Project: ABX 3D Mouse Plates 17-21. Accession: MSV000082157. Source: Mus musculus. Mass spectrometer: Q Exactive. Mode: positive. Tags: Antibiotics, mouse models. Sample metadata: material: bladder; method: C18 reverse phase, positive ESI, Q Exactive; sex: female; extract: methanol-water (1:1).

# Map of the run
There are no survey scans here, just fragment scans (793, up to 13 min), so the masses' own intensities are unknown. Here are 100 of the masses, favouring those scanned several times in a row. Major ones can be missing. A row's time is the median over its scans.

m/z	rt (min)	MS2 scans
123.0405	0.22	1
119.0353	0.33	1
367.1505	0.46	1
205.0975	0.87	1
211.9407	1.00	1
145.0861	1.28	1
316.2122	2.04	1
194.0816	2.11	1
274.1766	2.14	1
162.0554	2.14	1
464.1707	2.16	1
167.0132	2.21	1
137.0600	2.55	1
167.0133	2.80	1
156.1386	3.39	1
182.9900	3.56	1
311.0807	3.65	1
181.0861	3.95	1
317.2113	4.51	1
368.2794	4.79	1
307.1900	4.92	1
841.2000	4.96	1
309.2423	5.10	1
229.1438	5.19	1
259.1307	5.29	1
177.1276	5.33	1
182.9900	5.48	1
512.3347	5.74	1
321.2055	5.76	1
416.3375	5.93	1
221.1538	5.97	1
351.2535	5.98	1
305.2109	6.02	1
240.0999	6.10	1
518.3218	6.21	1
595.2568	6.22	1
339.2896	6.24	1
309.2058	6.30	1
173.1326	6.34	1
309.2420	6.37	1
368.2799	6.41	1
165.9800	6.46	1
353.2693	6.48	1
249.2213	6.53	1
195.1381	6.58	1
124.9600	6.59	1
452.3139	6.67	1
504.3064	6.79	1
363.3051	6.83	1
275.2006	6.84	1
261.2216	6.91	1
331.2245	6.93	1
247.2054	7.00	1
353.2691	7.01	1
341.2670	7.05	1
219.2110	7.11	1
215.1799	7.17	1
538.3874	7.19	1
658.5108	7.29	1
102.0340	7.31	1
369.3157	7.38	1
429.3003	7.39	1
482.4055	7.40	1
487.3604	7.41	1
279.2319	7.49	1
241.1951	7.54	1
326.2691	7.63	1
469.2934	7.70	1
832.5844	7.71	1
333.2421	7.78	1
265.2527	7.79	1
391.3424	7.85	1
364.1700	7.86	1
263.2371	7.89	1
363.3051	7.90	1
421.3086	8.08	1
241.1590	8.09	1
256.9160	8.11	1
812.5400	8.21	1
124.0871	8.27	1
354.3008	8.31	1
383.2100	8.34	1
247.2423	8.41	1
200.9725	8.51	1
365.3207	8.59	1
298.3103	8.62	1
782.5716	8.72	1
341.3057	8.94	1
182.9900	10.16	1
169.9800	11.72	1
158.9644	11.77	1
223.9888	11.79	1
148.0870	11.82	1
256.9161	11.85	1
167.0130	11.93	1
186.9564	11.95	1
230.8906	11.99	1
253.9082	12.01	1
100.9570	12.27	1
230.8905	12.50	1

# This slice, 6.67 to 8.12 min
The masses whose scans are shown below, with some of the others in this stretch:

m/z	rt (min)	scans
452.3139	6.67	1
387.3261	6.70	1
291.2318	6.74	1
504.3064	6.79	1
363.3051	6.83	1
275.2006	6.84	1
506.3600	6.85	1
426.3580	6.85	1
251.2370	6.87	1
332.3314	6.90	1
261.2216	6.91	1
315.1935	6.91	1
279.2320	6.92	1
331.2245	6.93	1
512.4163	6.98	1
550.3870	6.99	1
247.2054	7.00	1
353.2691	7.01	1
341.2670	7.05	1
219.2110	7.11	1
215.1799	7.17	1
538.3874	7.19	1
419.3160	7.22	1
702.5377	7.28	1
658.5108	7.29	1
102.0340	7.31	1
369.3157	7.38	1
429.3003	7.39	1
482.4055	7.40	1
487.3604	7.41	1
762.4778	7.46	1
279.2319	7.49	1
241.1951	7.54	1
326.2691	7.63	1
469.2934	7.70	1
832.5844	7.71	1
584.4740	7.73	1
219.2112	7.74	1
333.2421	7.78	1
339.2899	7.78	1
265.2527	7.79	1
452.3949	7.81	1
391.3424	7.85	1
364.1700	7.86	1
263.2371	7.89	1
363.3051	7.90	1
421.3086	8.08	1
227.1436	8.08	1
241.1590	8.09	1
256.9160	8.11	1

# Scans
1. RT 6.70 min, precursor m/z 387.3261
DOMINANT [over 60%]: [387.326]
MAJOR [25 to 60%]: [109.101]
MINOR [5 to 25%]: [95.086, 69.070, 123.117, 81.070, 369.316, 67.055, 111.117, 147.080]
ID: Ion formula C26H43O2+; adduct and structure open.
Peak formulas, by exact mass: 387.326 C26H43O2+ (precursor); 369.316 C26H41O+; 147.080 C10H11O+; 123.117 C9H15+; 111.117 C8H15+; 109.101 C8H13+; 95.086 C7H11+; 81.070 C6H9+; 69.070 C5H9+; 67.055 C5H7+

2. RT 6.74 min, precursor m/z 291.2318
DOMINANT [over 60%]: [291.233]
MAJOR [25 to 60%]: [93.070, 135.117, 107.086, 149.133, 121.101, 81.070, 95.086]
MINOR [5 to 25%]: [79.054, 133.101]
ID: Ion formula C19H31O2+; adduct and structure open. Likely class: Fatty Acyls.
Peak formulas, by exact mass: 291.233 C19H31O2+ (precursor); 149.133 C11H17+; 135.117 C10H15+; 133.101 C10H13+; 121.101 C9H13+; 107.086 C8H11+; 95.086 C7H11+; 93.070 C7H9+; 81.070 C6H9+; 79.054 C6H7+

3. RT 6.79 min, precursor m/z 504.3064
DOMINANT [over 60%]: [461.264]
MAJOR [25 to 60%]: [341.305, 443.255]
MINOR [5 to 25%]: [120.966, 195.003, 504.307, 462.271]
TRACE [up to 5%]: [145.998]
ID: C23H48NO7P, seen as [M+Na]+: LPE 18:0. Belongs to lysophosphatidylethanolamine.
Peak formulas, by exact mass: 504.307 C23H48NNaO7P+ (precursor); 461.264 C21H43NaO7P+; 443.255 C21H41NaO6P+; 341.305 C21H41O3+; 195.003 C3H9NaO6P+; 145.998 C2H6NNaO3P+

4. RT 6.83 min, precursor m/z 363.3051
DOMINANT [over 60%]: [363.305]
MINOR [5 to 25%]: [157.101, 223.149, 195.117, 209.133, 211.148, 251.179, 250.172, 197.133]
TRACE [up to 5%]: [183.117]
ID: Ion formula C27H39+; adduct and structure open.
Peak formulas, by exact mass: 363.305 C27H39+ (precursor); 251.179 C19H23+; 250.172 C19H22+•; 223.149 C17H19+; 211.148 C16H19+; 209.133 C16H17+; 197.133 C15H17+; 195.117 C15H15+; 183.117 C14H15+; 157.101 C12H13+

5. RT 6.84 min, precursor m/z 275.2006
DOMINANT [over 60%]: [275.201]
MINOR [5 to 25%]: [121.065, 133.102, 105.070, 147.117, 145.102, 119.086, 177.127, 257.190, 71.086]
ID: Ion formula C18H27O2+; adduct and structure open. Likely class: Fatty Acyls.
Peak formulas, by exact mass: 275.201 C18H27O2+ (precursor); 257.190 C18H25O+; 177.127 C12H17O+; 147.117 C11H15+; 145.102 C11H13+; 133.102 C10H13+; 121.065 C8H9O+; 119.086 C9H11+; 105.070 C8H9+; 71.086 C5H11+

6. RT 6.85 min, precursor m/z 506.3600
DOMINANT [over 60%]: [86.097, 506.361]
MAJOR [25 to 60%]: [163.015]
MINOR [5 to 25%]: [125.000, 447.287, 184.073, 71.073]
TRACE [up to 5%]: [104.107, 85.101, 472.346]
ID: Ion formula C26H53NO6P+; adduct and structure open. Likely class: Glycerophospholipids.
Peak formulas, by exact mass: 506.361 C26H53NO6P+ (precursor); 447.287 C23H44O6P+; 184.073 C5H15NO4P+; 163.015 C5H8O4P+; 125.000 C2H6O4P+; 104.107 C5H14NO+; 86.097 C5H12N+; 85.101 C6H13+

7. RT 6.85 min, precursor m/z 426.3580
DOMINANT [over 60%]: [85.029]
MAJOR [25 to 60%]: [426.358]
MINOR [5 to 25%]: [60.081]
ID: Ion formula C25H48NO4+; adduct and structure open. Likely class: Fatty Acyls.
Peak formulas, by exact mass: 426.358 C25H48NO4+ (precursor); 85.029 C4H5O2+; 60.081 C3H10N+

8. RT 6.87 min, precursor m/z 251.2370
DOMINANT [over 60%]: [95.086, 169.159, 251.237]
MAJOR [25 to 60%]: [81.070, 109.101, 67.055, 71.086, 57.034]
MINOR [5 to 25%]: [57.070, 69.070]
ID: Ion formula C17H31O+; adduct and structure open. Likely class: Organooxygen compounds.
Peak formulas, by exact mass: 251.237 C17H31O+ (precursor); 169.159 C11H21O+; 109.101 C8H13+; 95.086 C7H11+; 81.070 C6H9+; 71.086 C5H11+; 69.070 C5H9+; 67.055 C5H7+; 57.070 C4H9+; 57.034 C3H5O+

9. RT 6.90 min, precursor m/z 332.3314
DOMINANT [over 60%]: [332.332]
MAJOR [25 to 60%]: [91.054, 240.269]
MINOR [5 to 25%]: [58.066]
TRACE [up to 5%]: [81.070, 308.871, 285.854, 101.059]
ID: Ion formula C23H42N+; adduct and structure open. Likely class: Benzene and substituted derivatives.
Peak formulas, by exact mass: 332.332 C23H42N+ (precursor); 240.269 C16H34N+; 91.054 C7H7+; 81.070 C6H9+; 58.066 C3H8N+

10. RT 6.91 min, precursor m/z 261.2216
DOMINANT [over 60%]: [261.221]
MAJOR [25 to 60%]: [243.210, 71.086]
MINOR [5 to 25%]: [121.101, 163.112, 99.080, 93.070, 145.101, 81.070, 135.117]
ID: Ion formula C18H29O+; adduct and structure open. Likely class: Fatty Acyls.
Peak formulas, by exact mass: 261.221 C18H29O+ (precursor); 243.210 C18H27+; 163.112 C11H15O+; 145.101 C11H13+; 135.117 C10H15+; 121.101 C9H13+; 99.080 C6H11O+; 93.070 C7H9+; 81.070 C6H9+; 71.086 C5H11+

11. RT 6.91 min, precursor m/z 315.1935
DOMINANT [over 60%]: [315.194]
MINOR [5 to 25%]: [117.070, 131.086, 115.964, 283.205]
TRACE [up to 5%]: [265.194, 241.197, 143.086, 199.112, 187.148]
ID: Ion formula C18H28NaO3+; adduct and structure open. This ion alone may not settle the call.
Peak formulas, by exact mass: 315.194 C18H28NaO3+ (precursor); 187.148 C14H19+; 143.086 C11H11+; 131.086 C10H11+; 117.070 C9H9+

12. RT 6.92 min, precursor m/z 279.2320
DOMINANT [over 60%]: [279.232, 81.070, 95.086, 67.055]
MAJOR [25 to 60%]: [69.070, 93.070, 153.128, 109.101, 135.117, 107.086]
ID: Ion formula C18H31O2+; adduct and structure open. Likely class: Fatty Acyls.
Peak formulas, by exact mass: 279.232 C18H31O2+ (precursor); 153.128 C10H17O+; 135.117 C10H15+; 109.101 C8H13+; 107.086 C8H11+; 95.086 C7H11+; 93.070 C7H9+; 81.070 C6H9+; 69.070 C5H9+; 67.055 C5H7+

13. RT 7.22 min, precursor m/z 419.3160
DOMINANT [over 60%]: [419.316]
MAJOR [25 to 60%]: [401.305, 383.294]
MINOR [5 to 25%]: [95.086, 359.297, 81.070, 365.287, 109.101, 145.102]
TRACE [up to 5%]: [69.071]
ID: Ion formula C26H43O4+; adduct and structure open.
Peak formulas, by exact mass: 419.316 C26H43O4+ (precursor); 401.305 C26H41O3+; 383.294 C26H39O2+; 145.102 C11H13+; 109.101 C8H13+; 95.086 C7H11+; 81.070 C6H9+; 69.071 C5H9+

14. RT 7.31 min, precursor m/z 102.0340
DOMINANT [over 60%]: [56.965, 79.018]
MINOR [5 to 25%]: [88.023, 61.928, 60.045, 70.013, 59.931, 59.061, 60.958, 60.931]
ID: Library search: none. Formula: undetermined.

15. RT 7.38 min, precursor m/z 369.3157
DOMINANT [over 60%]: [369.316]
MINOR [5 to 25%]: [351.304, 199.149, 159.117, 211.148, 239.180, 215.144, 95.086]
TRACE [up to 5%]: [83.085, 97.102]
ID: Tentative composition C26H41O+.
Peak formulas, by exact mass: 369.316 C26H41O+ (precursor); 351.304 C26H39+; 239.180 C18H23+; 215.144 C15H19O+; 211.148 C16H19+; 199.149 C15H19+; 159.117 C12H15+; 97.102 C7H13+; 95.086 C7H11+; 83.085 C6H11+

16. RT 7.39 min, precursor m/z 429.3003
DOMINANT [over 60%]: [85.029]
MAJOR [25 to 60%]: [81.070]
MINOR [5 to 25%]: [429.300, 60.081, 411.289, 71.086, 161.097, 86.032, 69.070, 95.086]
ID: Ion formula C27H41O4+; adduct and structure open.
Peak formulas, by exact mass: 429.300 C27H41O4+ (precursor); 411.289 C27H39O3+; 161.097 C11H13O+; 95.086 C7H11+; 85.029 C4H5O2+; 81.070 C6H9+; 71.086 C5H11+; 69.070 C5H9+

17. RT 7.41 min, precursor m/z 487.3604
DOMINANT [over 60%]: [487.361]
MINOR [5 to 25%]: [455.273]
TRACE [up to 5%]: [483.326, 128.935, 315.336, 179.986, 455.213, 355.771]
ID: Ion formula C25H52NaO7+; adduct and structure open. This ion alone may not settle the call.

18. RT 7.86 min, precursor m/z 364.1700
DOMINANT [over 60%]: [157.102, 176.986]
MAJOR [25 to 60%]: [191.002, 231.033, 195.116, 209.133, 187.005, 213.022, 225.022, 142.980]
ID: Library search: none. Formula: undetermined. Small ions: 157.102 C12H13+.

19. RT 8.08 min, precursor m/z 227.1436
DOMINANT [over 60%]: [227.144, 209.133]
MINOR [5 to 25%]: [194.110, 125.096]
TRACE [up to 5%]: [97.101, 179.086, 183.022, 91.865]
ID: Ion formula C16H19O+; adduct and structure open.
Peak formulas, by exact mass: 227.144 C16H19O+ (precursor); 209.133 C16H17+; 179.086 C14H11+; 125.096 C8H13O+; 97.101 C7H13+

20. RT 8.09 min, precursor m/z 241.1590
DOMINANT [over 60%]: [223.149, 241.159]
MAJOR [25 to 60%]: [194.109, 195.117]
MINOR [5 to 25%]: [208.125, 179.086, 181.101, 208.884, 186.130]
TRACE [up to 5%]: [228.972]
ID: Ion formula C17H21O+; adduct and structure open.
Peak formulas, by exact mass: 241.159 C17H21O+ (precursor); 223.149 C17H19+; 208.125 C16H16+•; 195.117 C15H15+; 194.109 C15H14+•; 181.101 C14H13+; 179.086 C14H11+

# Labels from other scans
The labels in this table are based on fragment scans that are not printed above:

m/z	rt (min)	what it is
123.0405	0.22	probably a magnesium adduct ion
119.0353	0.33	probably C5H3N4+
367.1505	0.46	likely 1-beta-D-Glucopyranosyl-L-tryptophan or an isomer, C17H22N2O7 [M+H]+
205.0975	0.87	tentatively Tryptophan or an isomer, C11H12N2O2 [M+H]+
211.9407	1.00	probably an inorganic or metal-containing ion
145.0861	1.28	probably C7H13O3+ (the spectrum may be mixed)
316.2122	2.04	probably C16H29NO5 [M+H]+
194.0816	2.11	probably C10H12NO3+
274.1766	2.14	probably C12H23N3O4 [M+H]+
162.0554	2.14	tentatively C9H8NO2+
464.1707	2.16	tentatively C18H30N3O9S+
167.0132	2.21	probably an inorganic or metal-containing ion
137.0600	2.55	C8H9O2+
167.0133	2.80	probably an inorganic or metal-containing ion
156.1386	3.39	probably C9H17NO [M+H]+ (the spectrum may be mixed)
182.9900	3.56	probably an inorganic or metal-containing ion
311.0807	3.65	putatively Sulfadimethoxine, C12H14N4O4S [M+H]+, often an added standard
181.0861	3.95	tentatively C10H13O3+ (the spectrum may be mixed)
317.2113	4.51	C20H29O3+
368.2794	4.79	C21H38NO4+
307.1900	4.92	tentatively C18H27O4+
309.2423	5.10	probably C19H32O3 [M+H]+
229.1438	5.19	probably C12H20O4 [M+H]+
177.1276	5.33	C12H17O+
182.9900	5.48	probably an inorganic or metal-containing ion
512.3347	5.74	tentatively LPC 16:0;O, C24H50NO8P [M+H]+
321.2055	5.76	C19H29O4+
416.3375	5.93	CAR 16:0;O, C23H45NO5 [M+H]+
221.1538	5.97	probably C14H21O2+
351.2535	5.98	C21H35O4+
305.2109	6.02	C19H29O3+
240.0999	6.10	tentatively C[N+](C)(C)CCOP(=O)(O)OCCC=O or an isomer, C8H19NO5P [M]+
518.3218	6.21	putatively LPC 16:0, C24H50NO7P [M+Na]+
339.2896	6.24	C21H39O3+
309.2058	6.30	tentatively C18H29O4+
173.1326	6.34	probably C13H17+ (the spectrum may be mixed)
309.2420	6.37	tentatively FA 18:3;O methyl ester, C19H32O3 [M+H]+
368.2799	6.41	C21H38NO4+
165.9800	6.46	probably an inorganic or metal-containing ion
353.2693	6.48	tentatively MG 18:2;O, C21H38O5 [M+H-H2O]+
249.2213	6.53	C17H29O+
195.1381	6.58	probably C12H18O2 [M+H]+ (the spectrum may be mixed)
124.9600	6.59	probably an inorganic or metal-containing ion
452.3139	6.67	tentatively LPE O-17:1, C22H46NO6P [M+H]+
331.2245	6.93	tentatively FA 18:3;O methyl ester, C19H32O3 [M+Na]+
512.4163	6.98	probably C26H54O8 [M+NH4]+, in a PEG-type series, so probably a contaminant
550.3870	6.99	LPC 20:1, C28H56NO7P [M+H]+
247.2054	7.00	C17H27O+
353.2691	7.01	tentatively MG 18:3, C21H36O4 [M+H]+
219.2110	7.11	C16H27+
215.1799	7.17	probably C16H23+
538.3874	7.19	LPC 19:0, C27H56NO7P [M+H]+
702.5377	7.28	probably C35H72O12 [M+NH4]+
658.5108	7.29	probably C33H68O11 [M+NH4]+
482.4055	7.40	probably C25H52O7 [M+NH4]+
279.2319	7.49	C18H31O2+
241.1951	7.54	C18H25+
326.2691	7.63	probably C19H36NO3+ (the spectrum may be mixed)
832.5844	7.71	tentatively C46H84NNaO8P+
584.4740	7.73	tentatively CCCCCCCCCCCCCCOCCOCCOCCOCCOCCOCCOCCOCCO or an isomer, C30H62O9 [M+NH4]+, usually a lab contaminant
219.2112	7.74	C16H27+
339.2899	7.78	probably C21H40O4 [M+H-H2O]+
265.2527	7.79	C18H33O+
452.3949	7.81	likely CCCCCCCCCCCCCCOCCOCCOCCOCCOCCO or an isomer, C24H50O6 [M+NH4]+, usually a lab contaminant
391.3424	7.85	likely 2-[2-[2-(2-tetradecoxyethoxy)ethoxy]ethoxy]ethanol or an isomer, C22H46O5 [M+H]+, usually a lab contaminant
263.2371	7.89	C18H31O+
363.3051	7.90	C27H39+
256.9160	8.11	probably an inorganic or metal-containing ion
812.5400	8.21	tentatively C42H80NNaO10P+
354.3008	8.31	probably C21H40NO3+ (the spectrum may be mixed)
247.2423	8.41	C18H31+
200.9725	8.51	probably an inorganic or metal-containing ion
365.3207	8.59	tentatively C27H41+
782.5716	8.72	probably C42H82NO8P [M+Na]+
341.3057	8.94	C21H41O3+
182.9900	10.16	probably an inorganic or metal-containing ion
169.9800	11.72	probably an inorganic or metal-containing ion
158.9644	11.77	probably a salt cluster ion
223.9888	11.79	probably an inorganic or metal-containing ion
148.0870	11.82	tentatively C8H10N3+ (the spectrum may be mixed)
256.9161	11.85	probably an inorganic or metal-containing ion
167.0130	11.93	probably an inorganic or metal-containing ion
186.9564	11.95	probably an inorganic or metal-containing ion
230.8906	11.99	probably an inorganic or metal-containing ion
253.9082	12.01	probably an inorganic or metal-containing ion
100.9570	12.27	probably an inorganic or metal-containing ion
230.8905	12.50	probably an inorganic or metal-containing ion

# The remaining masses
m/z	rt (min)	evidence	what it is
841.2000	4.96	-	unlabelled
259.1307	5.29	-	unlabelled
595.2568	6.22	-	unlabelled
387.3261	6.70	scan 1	C26H43O2+
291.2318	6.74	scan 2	C19H31O2+
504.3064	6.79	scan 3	putatively LPE 18:0, C23H48NO7P [M+Na]+
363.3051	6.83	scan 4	C27H39+
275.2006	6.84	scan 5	C18H27O2+
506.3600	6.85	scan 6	C26H53NO6P+
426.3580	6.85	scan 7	C25H48NO4+
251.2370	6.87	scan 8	C17H31O+
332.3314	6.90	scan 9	C23H42N+
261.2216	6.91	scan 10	C18H29O+
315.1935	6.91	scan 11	probably C18H28NaO3+
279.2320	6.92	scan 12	C18H31O2+
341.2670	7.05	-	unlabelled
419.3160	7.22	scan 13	C26H43O4+
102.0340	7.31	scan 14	unlabelled
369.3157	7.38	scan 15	tentatively C26H41O+
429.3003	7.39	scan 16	C27H41O4+
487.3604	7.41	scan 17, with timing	probably [M+Na]+ of the molecule that gives 482.4055 (C25H52O7)
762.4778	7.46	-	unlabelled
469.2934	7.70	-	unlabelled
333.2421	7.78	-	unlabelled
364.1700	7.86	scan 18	unlabelled
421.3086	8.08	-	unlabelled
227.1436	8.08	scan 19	C16H19O+
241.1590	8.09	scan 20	C17H21O+
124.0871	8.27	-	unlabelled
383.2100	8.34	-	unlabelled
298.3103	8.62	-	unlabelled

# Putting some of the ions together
- At 7.40 min, 2 masses probably come from one molecule, C25H52O7: 482.4055 [M+NH4]+ and 487.3604 [M+Na]+.